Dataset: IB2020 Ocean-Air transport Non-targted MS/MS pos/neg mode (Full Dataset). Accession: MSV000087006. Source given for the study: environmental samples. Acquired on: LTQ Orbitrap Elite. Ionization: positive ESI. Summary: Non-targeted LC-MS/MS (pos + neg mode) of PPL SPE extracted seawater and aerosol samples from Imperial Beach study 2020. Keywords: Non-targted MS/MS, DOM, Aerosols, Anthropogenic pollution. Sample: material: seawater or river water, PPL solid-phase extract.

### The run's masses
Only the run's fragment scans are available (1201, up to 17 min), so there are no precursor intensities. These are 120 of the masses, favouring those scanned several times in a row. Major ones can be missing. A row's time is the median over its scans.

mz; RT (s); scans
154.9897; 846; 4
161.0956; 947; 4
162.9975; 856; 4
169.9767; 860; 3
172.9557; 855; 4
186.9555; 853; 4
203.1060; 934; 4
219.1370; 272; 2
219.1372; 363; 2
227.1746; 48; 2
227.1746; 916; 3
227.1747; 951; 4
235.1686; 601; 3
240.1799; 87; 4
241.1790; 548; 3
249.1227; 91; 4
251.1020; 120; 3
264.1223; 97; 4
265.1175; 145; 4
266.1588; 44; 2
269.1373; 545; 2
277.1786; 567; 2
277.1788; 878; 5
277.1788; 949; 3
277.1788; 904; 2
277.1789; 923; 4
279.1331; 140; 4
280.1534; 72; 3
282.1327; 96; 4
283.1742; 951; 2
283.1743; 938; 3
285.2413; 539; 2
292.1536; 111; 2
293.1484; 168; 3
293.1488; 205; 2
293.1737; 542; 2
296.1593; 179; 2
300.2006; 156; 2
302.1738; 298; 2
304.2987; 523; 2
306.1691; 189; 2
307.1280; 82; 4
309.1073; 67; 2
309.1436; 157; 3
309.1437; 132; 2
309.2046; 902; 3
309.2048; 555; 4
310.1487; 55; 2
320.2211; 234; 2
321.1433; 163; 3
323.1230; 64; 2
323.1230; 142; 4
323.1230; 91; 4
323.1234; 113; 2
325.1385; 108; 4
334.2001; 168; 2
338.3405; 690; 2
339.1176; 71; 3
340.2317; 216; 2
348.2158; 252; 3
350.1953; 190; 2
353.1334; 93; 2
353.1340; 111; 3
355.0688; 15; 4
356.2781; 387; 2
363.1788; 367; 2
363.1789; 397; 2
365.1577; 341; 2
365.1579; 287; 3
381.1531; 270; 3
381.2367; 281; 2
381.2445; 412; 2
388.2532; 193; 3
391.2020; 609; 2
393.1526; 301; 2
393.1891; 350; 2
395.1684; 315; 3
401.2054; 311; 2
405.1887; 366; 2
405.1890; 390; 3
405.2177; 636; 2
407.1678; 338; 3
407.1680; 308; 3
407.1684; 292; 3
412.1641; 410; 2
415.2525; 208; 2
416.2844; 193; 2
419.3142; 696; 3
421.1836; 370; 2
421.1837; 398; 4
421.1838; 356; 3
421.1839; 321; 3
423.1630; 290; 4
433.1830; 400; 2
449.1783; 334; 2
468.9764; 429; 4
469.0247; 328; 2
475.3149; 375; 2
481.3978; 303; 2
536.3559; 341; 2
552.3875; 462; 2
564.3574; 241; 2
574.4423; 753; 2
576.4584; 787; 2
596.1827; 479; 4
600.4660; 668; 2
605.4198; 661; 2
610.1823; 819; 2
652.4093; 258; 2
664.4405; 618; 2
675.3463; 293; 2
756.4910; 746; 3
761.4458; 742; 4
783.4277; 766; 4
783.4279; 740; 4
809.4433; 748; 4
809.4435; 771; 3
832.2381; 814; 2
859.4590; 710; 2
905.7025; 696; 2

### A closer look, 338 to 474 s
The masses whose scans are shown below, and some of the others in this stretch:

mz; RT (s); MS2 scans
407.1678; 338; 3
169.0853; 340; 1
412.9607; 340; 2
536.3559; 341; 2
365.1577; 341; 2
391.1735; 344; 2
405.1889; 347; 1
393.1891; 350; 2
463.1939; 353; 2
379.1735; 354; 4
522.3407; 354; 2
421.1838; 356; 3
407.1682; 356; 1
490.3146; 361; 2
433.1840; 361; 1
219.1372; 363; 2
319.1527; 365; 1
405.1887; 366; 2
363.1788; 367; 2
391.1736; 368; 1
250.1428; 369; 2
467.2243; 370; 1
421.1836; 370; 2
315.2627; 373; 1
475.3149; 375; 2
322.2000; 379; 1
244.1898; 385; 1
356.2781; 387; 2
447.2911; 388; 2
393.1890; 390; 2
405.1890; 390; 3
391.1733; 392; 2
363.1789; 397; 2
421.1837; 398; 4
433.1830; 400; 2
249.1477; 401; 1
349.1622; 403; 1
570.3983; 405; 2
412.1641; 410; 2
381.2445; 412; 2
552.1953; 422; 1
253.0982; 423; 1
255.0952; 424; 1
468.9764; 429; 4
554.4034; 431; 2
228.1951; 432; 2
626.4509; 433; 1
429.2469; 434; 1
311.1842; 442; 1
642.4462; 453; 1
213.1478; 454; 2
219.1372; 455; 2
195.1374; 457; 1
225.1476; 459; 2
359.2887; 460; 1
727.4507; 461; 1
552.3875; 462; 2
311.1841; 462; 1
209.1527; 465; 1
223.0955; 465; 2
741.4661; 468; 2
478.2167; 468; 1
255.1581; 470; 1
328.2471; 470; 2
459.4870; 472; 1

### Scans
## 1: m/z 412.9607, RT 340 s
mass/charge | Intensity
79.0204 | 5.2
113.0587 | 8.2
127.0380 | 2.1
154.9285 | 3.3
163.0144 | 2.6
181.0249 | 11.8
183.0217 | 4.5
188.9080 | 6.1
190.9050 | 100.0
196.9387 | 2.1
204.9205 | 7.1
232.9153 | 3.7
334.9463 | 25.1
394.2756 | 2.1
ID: Reads as inorganic or metal-containing ion. Confidence 0.80.

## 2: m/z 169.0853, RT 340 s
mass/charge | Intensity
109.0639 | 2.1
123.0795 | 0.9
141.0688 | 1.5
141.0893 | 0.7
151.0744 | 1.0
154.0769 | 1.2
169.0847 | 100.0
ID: Likely formula C9H12O3 ([M+H]+, ion C9H13O3+). Confidence 0.89.
Peak assignments: 109.0639 C7H9O+ (C2H4O2 lost); 123.0795 C8H11O+ (CH2O2 lost); 141.0893 C8H13O2+ (CO lost); 151.0744 C9H11O2+ (H2O lost); 169.0847 precursor
Possible structures for C9H12O3 [M+H]+ (probability): 11% 3-(3-methylbut-2-enyl)oxolane-2,5-dione, CC(C)=CCC1CC(=O)OC1=O; 4% 3-but-2-enyl-4-methyloxolane-2,5-dione, CC=CCC1C(=O)OC(=O)C1C; 4% 3-(6-oxocyclohexen-1-yl)propanoic acid, O=C(O)CCC1=CCCCC1=O; 81% other

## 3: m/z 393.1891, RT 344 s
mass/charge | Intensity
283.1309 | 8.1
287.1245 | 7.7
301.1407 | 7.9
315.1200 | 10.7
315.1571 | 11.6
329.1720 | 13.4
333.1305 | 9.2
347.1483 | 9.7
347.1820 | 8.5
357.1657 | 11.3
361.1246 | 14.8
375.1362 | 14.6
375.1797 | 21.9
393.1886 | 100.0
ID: Likely formula C21H28O7 ([M+H]+, ion C21H29O7+). Confidence 0.81.
Peak assignments: 283.1309 C18H19O3+; 301.1407 C18H21O4+ (C3H8O3 lost); 315.1200 C18H19O5+; 315.1571 C19H23O4+ (C2H6O3 lost); 329.1720 C20H25O4+ (CH2O2 + H2O lost); 333.1305 C18H21O6+ (C3H8O lost); 347.1820 C20H27O5+ (CH2O2 lost); 393.1886 precursor

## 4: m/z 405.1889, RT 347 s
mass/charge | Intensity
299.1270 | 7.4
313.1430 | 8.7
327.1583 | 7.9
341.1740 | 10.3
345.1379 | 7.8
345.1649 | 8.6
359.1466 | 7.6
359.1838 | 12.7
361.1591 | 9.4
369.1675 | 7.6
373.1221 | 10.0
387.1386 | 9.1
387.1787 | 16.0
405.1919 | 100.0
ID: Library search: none. No confident formula. Precursor loses 2 H2O to 369.1675, C2H6O to 359.1466.

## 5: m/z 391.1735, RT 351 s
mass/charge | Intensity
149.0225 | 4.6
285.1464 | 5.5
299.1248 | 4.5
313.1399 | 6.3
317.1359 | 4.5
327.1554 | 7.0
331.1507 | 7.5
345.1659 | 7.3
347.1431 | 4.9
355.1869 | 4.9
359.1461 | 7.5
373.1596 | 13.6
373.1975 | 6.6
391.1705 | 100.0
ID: Likely formula C21H26O7 ([M+H]+, ion C21H27O7+).

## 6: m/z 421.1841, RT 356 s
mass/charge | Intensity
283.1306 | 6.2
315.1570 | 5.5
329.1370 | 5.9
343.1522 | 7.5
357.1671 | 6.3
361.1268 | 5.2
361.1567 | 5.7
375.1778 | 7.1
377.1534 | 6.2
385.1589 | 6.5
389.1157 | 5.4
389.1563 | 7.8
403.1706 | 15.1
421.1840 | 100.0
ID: Likely formula C22H28O8 ([M+H]+, ion C22H29O8+). Confidence 0.92.
Peak assignments: 283.1306 C18H19O3+; 315.1570 C19H23O4+; 329.1370 C19H21O5+ (C3H8O3 lost); 343.1522 C20H23O5+ (C2H6O3 lost); 357.1671 C21H25O5+ (CH2O2 + H2O lost); 361.1268 C19H21O7+ (C3H8O lost); 375.1778 C21H27O6+ (CH2O2 lost); 389.1563 C21H25O7+ (CH4O lost); 421.1840 precursor
Possible structures for C22H28O8 [M+H]+ (probability): 18% COC1=C(OC)C(=O)C2(C)C(C1)CC1OC(=O)CC3C(CO)=C(OC)C(=O)C2C13C; 82% other

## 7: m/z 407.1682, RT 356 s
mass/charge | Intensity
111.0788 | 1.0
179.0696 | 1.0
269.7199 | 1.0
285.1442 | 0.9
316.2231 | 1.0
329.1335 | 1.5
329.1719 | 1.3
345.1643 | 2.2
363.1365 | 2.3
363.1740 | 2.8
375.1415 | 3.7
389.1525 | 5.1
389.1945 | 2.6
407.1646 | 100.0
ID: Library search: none. No confident formula. Precursor loses CH4O to 375.1415.

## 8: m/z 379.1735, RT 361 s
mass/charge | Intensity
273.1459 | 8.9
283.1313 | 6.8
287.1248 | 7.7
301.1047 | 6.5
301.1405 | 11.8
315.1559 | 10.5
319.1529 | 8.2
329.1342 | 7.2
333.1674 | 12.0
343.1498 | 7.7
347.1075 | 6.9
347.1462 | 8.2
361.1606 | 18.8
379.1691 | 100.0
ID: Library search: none. No confident formula. Precursor loses H2O to 361.1606, CH4O to 347.1462, CH2O2 to 333.1674, CH2O2 + H2O to 315.1559.

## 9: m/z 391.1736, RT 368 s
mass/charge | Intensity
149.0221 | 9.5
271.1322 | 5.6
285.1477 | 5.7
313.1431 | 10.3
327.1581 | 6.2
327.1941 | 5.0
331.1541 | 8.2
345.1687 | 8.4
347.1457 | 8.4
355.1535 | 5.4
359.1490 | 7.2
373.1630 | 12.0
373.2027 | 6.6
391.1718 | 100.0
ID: Likely formula C21H26O7 ([M+H]+, ion C21H27O7+).

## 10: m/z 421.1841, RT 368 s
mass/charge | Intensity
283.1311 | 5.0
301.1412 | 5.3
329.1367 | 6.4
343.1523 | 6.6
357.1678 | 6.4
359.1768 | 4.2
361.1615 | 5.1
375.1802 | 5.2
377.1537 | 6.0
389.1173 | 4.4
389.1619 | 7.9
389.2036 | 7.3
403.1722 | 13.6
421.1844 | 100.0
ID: Likely formula C22H28O8 ([M+H]+, ion C22H29O8+). Confidence 0.87.
Peak assignments: 283.1311 C18H19O3+; 301.1412 C18H21O4+; 329.1367 C19H21O5+ (C3H8O3 lost); 343.1523 C20H23O5+ (C2H6O3 lost); 357.1678 C21H25O5+ (CH2O2 + H2O lost); 361.1615 C20H25O6+ (C2H4O2 lost); 403.1722 C22H27O7+ (H2O lost); 421.1844 precursor

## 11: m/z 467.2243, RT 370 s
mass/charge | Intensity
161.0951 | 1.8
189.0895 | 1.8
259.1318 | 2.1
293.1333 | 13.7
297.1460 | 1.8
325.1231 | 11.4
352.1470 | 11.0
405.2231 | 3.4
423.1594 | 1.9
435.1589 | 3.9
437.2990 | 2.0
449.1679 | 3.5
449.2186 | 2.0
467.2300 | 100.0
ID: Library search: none. No confident formula.

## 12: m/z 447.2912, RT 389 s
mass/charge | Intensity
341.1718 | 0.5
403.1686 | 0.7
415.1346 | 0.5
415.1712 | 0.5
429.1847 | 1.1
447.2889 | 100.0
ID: The ion is C21H44NaO8+. Another ion of the same compound would help confirm this.

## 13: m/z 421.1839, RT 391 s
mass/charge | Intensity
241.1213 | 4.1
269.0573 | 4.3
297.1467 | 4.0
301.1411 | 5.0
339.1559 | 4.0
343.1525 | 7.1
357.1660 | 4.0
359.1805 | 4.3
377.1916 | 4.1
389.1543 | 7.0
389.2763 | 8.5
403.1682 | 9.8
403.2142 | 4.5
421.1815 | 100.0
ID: The ion is C22H29O8+. A better scan would help confirm this.

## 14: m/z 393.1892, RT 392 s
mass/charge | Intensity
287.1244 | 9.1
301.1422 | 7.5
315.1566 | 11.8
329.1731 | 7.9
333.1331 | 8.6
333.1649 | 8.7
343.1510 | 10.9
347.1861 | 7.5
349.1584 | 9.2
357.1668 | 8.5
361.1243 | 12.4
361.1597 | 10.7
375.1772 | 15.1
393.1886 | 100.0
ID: Likely formula C21H28O7 ([M+H]+, ion C21H29O7+). Confidence 0.73.
Peak assignments: 301.1422 C18H21O4+ (C3H8O3 lost); 315.1566 C19H23O4+ (C2H6O3 lost); 329.1731 C20H25O4+ (CH2O2 + H2O lost); 343.1510 C20H23O5+; 357.1668 C21H25O5+ (2 H2O lost); 375.1772 C21H27O6+ (H2O lost); 393.1886 precursor

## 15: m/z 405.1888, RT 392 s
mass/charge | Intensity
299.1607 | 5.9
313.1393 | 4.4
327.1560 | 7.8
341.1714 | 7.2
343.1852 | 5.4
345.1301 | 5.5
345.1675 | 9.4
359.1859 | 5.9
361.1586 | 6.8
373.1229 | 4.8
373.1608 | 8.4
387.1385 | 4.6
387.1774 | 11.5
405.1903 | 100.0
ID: Likely formula C22H28O7 ([M+H]+, ion C22H29O7+). Confidence 0.84.
Peak assignments: 327.1560 C20H23O4+ (C2H6O3 lost); 341.1714 C21H25O4+ (CH2O2 + H2O lost); 345.1301 C19H21O6+ (C3H8O lost); 345.1675 C20H25O5+ (C2H4O2 lost); 373.1608 C21H25O6+ (CH4O lost); 387.1774 C22H27O6+ (H2O lost); 405.1903 precursor
Possible structures for C22H28O7 [M+H]+ (probability): 4% COC1=CC(C)C2CC3OC(=O)CC4(O)C(C)=C(OC)C(=O)C(C2(C)C1=O)C34C; 3% COC(=O)C1CC(OC)C(=O)C2C1(C)CCC1C(=O)OC(c3ccoc3)CC12C; 3% COC1=CC(C)C2CC3OC(=O)C(O)C4C(C)=C(OC)C(=O)C(C2(C)C1=O)C34C; 90% other

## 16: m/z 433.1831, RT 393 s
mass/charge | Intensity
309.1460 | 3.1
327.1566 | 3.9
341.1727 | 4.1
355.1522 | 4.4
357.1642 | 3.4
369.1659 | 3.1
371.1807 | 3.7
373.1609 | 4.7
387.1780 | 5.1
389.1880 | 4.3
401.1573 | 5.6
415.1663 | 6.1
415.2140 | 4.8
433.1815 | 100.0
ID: Tentative composition C23H29O8+. A better scan would help confirm this. Confidence 0.88.
Peak assignments: 309.1460 C20H21O3+; 327.1566 C20H23O4+; 341.1727 C21H25O4+ (C2H4O4 lost); 355.1522 C21H23O5+ (C2H6O3 lost); 369.1659 C22H25O5+ (CH2O2 + H2O lost); 373.1609 C21H25O6+ (C2H4O2 lost); 387.1780 C22H27O6+ (CH2O2 lost); 401.1573 C22H25O7+ (CH4O lost); 433.1815 precursor
Possible structures for C23H28O8 [M+H]+ (probability): 26% Salvinorin A, COC(=O)C1CC(OC(C)=O)C(=O)C2C1(C)CCC1C(=O)OC(c3ccoc3)CC12C; 74% other

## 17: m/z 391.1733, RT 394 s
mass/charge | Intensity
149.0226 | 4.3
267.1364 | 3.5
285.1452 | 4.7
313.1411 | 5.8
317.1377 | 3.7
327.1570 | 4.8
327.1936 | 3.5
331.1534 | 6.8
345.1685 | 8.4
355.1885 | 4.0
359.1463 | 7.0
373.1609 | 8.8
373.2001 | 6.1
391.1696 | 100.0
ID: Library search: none. No confident formula. Precursor loses H2O to 373.1609, CH4O to 359.1463, CH2O2 + H2O to 327.1570.

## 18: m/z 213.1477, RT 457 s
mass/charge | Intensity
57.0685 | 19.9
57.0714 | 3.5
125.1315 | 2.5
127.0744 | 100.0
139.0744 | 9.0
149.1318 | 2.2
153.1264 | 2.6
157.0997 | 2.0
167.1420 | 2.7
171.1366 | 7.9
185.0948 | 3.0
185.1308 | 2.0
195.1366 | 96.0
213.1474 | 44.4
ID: The ion is C12H21O3+. Confidence 1.00.
Peak assignments: 57.0685 C4H9+; 127.0744 C7H11O2+ (C5H10O lost); 139.0744 C8H11O2+ (C4H10O lost); 171.1366 C10H19O2+ (C2H2O lost); 195.1366 C12H19O2+ (H2O lost); 213.1474 precursor

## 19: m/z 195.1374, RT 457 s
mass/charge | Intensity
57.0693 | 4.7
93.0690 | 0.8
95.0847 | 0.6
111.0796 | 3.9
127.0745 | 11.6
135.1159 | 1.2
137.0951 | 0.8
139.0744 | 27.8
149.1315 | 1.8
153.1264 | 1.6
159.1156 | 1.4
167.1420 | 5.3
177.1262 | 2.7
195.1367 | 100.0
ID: The ion is C12H19O2+. Confidence 1.00.
Peak assignments: 57.0693 C4H9+; 111.0796 C7H11O+ (C5H8O lost); 127.0745 C7H11O2+ (C5H8 lost); 135.1159 C10H15+ (C2H4O2 lost); 139.0744 C8H11O2+ (C4H8 lost); 149.1315 C11H17+ (CH2O2 lost); 153.1264 C10H17O+ (C2H2O lost); 159.1156 C12H15+ (2 H2O lost); 167.1420 C11H19O+ (CO lost); 177.1262 C12H17O+ (H2O lost); 195.1367 precursor

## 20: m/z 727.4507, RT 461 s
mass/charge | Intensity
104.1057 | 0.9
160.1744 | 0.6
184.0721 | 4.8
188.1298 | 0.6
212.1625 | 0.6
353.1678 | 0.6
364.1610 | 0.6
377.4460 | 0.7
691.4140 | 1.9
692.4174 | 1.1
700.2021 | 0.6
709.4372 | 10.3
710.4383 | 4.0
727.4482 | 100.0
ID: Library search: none. No confident formula. Precursor loses H2O to 709.4372. Fragments with one fitting formula: 104.1057 C5H14NO+.

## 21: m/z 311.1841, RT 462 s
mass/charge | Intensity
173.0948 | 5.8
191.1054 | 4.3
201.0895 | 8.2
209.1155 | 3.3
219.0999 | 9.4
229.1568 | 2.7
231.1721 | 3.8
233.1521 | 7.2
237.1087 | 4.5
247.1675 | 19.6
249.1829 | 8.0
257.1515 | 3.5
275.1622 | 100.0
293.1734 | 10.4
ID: The ion is C17H27O5+. Confidence 0.99.
Peak assignments: 191.1054 C12H15O2+; 233.1521 C15H21O2+ (C2H6O3 lost); 247.1675 C16H23O2+ (CH2O2 + H2O lost); 249.1829 C16H25O2+ (CH2O3 lost); 275.1622 C17H23O3+ (2 H2O lost); 293.1734 C17H25O4+ (H2O lost)

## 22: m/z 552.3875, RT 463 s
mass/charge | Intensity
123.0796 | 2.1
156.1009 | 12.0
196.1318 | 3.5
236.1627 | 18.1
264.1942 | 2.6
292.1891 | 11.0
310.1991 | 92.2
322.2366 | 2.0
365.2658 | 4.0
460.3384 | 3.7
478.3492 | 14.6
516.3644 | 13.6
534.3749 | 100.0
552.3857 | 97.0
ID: Tentative composition C31H54NO7+. Confidence 0.84.
Peak assignments: 156.1009 C8H14NO2+; 236.1627 C14H22NO2+; 292.1891 C17H26NO3+; 310.1991 C17H28NO4+; 365.2658 C22H37O4+; 478.3492 C28H48NO5+ (C3H6O2 lost); 516.3644 C31H50NO5+ (2 H2O lost); 534.3749 C31H52NO6+ (H2O lost); 552.3857 precursor

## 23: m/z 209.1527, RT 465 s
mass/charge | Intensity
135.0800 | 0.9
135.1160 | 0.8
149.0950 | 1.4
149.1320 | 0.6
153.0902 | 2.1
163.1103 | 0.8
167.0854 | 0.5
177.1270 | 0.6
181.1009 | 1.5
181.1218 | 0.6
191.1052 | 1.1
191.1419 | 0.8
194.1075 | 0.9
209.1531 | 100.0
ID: Likely formula C13H20O2 ([M+H]+, ion C13H21O2+). Confidence 0.85.
Peak assignments: 135.0800 C9H11O+ (C4H10O lost); 135.1160 C10H15+ (C3H6O2 lost); 149.0950 C10H13O+ (C3H8O lost); 149.1320 C11H17+ (C2H4O2 lost); 153.0902 C9H13O2+ (C4H8 lost); 163.1103 C11H15O+ (C2H6O lost); 177.1270 C12H17O+ (CH4O lost); 181.1218 C11H17O2+ (C2H4 lost); 191.1419 C13H19O+ (H2O lost); 209.1531 precursor

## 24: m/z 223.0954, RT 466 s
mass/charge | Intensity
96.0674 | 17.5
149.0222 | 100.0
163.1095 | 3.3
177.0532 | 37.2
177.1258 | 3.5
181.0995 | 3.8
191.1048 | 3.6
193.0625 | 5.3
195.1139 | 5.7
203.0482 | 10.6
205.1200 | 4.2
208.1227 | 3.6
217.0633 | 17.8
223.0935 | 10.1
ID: [M+H]+ of C12H14O4; best candidate, uncertain: Diethyl phthalate, CCOC(=O)c1ccccc1C(=O)OCC. Confidence 0.63.
Peak assignments: 149.0222 C8H5O3+ (C4H10O lost); 177.0532 C10H9O3+ (C2H6O lost); 223.0935 precursor
Possible structures for C12H14O4 [M+H]+ (probability): 63% Diethyl phthalate, CCOC(=O)c1ccccc1C(=O)OCC; 37% other

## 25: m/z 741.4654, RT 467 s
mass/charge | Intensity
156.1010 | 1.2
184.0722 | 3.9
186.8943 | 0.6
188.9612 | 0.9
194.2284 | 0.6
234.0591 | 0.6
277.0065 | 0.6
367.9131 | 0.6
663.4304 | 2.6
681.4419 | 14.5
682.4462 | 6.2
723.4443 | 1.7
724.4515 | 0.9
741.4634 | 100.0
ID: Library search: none. No confident formula. Precursor loses C2H4O2 to 681.4419. Fragments with one fitting formula: 156.1010 C8H14NO2+.

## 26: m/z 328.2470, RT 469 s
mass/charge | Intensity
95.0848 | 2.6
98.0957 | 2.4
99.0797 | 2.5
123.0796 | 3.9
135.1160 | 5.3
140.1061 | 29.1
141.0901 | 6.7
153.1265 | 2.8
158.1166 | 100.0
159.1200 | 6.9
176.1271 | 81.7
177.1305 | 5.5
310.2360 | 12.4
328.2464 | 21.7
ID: [M+H]+ of C18H33NO4; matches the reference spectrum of CC(C)CC1NC(=O)CCCCCCCC(C)OC(=O)CC1O.
Peak assignments: 123.0796 C8H11O+; 135.1160 C10H15+; 140.1061 C8H14NO+; 158.1166 C8H16NO2+; 176.1271 C8H18NO3+; 310.2360 C18H32NO3+ (H2O lost); 328.2464 precursor

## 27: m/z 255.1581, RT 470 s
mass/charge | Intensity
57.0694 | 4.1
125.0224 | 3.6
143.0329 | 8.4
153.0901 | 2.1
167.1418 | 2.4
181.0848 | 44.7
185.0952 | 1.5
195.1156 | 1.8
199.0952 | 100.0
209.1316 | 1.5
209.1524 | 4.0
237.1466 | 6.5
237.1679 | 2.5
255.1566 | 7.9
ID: The ion is C14H23O4+. Confidence 0.99.
Peak assignments: 57.0694 C4H9+; 143.0329 C6H7O4+; 181.0848 C10H13O3+ (C4H10O lost); 199.0952 C10H15O4+ (C4H8 lost); 209.1524 C13H21O2+ (CH2O2 lost); 237.1466 C14H21O3+ (H2O lost); 255.1566 precursor

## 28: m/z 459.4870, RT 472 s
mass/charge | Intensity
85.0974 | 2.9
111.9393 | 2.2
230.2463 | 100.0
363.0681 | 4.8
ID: Tentative composition C28H63N2O2+. Confidence 0.71.
Peak assignments: 230.2463 C14H32NO+

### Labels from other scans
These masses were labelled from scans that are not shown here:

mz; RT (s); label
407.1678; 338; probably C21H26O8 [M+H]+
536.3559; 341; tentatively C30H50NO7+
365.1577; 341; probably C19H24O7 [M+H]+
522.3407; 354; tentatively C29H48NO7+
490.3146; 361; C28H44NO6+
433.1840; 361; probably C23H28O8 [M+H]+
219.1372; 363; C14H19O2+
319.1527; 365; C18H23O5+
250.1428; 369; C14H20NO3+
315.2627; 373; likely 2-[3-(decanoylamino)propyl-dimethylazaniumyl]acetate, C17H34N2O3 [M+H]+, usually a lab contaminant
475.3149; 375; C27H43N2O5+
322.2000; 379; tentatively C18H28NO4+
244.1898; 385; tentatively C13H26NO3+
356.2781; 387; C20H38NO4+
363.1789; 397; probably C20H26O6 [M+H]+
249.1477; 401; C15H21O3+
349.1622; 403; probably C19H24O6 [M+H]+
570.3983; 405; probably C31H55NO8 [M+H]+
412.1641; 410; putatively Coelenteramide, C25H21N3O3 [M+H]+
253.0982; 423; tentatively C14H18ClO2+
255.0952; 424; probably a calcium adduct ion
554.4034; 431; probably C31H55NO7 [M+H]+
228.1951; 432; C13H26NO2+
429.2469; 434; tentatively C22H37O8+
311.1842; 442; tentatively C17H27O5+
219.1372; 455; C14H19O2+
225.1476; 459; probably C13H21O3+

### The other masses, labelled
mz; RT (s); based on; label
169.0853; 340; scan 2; probably C9H12O3 [M+H]+
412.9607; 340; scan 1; probably an inorganic or metal-containing ion
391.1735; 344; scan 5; probably C21H26O7 [M+H]+
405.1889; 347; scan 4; unknown
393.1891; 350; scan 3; probably C21H28O7 [M+H]+
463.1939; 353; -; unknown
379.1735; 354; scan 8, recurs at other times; unknown (perhaps background, or a peak's tail)
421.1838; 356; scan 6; probably C22H28O8 [M+H]+
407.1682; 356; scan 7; unknown
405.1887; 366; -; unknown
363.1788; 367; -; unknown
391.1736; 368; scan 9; probably C21H26O7 [M+H]+
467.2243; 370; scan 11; unknown
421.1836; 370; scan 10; probably C22H28O8 [M+H]+
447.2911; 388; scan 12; probably C21H44NaO8+
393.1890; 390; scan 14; probably C21H28O7 [M+H]+
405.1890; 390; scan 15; probably C22H28O7 [M+H]+
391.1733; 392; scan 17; unknown
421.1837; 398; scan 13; probably C22H29O8+
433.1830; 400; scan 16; tentatively C23H29O8+
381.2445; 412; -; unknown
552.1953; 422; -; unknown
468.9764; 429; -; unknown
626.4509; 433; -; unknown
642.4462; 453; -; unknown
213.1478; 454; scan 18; C12H21O3+
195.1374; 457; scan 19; C12H19O2+
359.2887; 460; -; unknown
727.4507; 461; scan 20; unknown
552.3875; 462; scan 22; tentatively C31H54NO7+
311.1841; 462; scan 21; C17H27O5+
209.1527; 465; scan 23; probably C13H20O2 [M+H]+
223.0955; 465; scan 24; tentatively Diethyl phthalate, C12H14O4 [M+H]+, usually a lab contaminant
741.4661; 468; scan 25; unknown
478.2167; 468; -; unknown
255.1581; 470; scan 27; C14H23O4+
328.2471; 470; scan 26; putatively CC(C)CC1NC(=O)CCCCCCCC(C)OC(=O)CC1O, C18H33NO4 [M+H]+
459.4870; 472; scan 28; tentatively C28H63N2O2+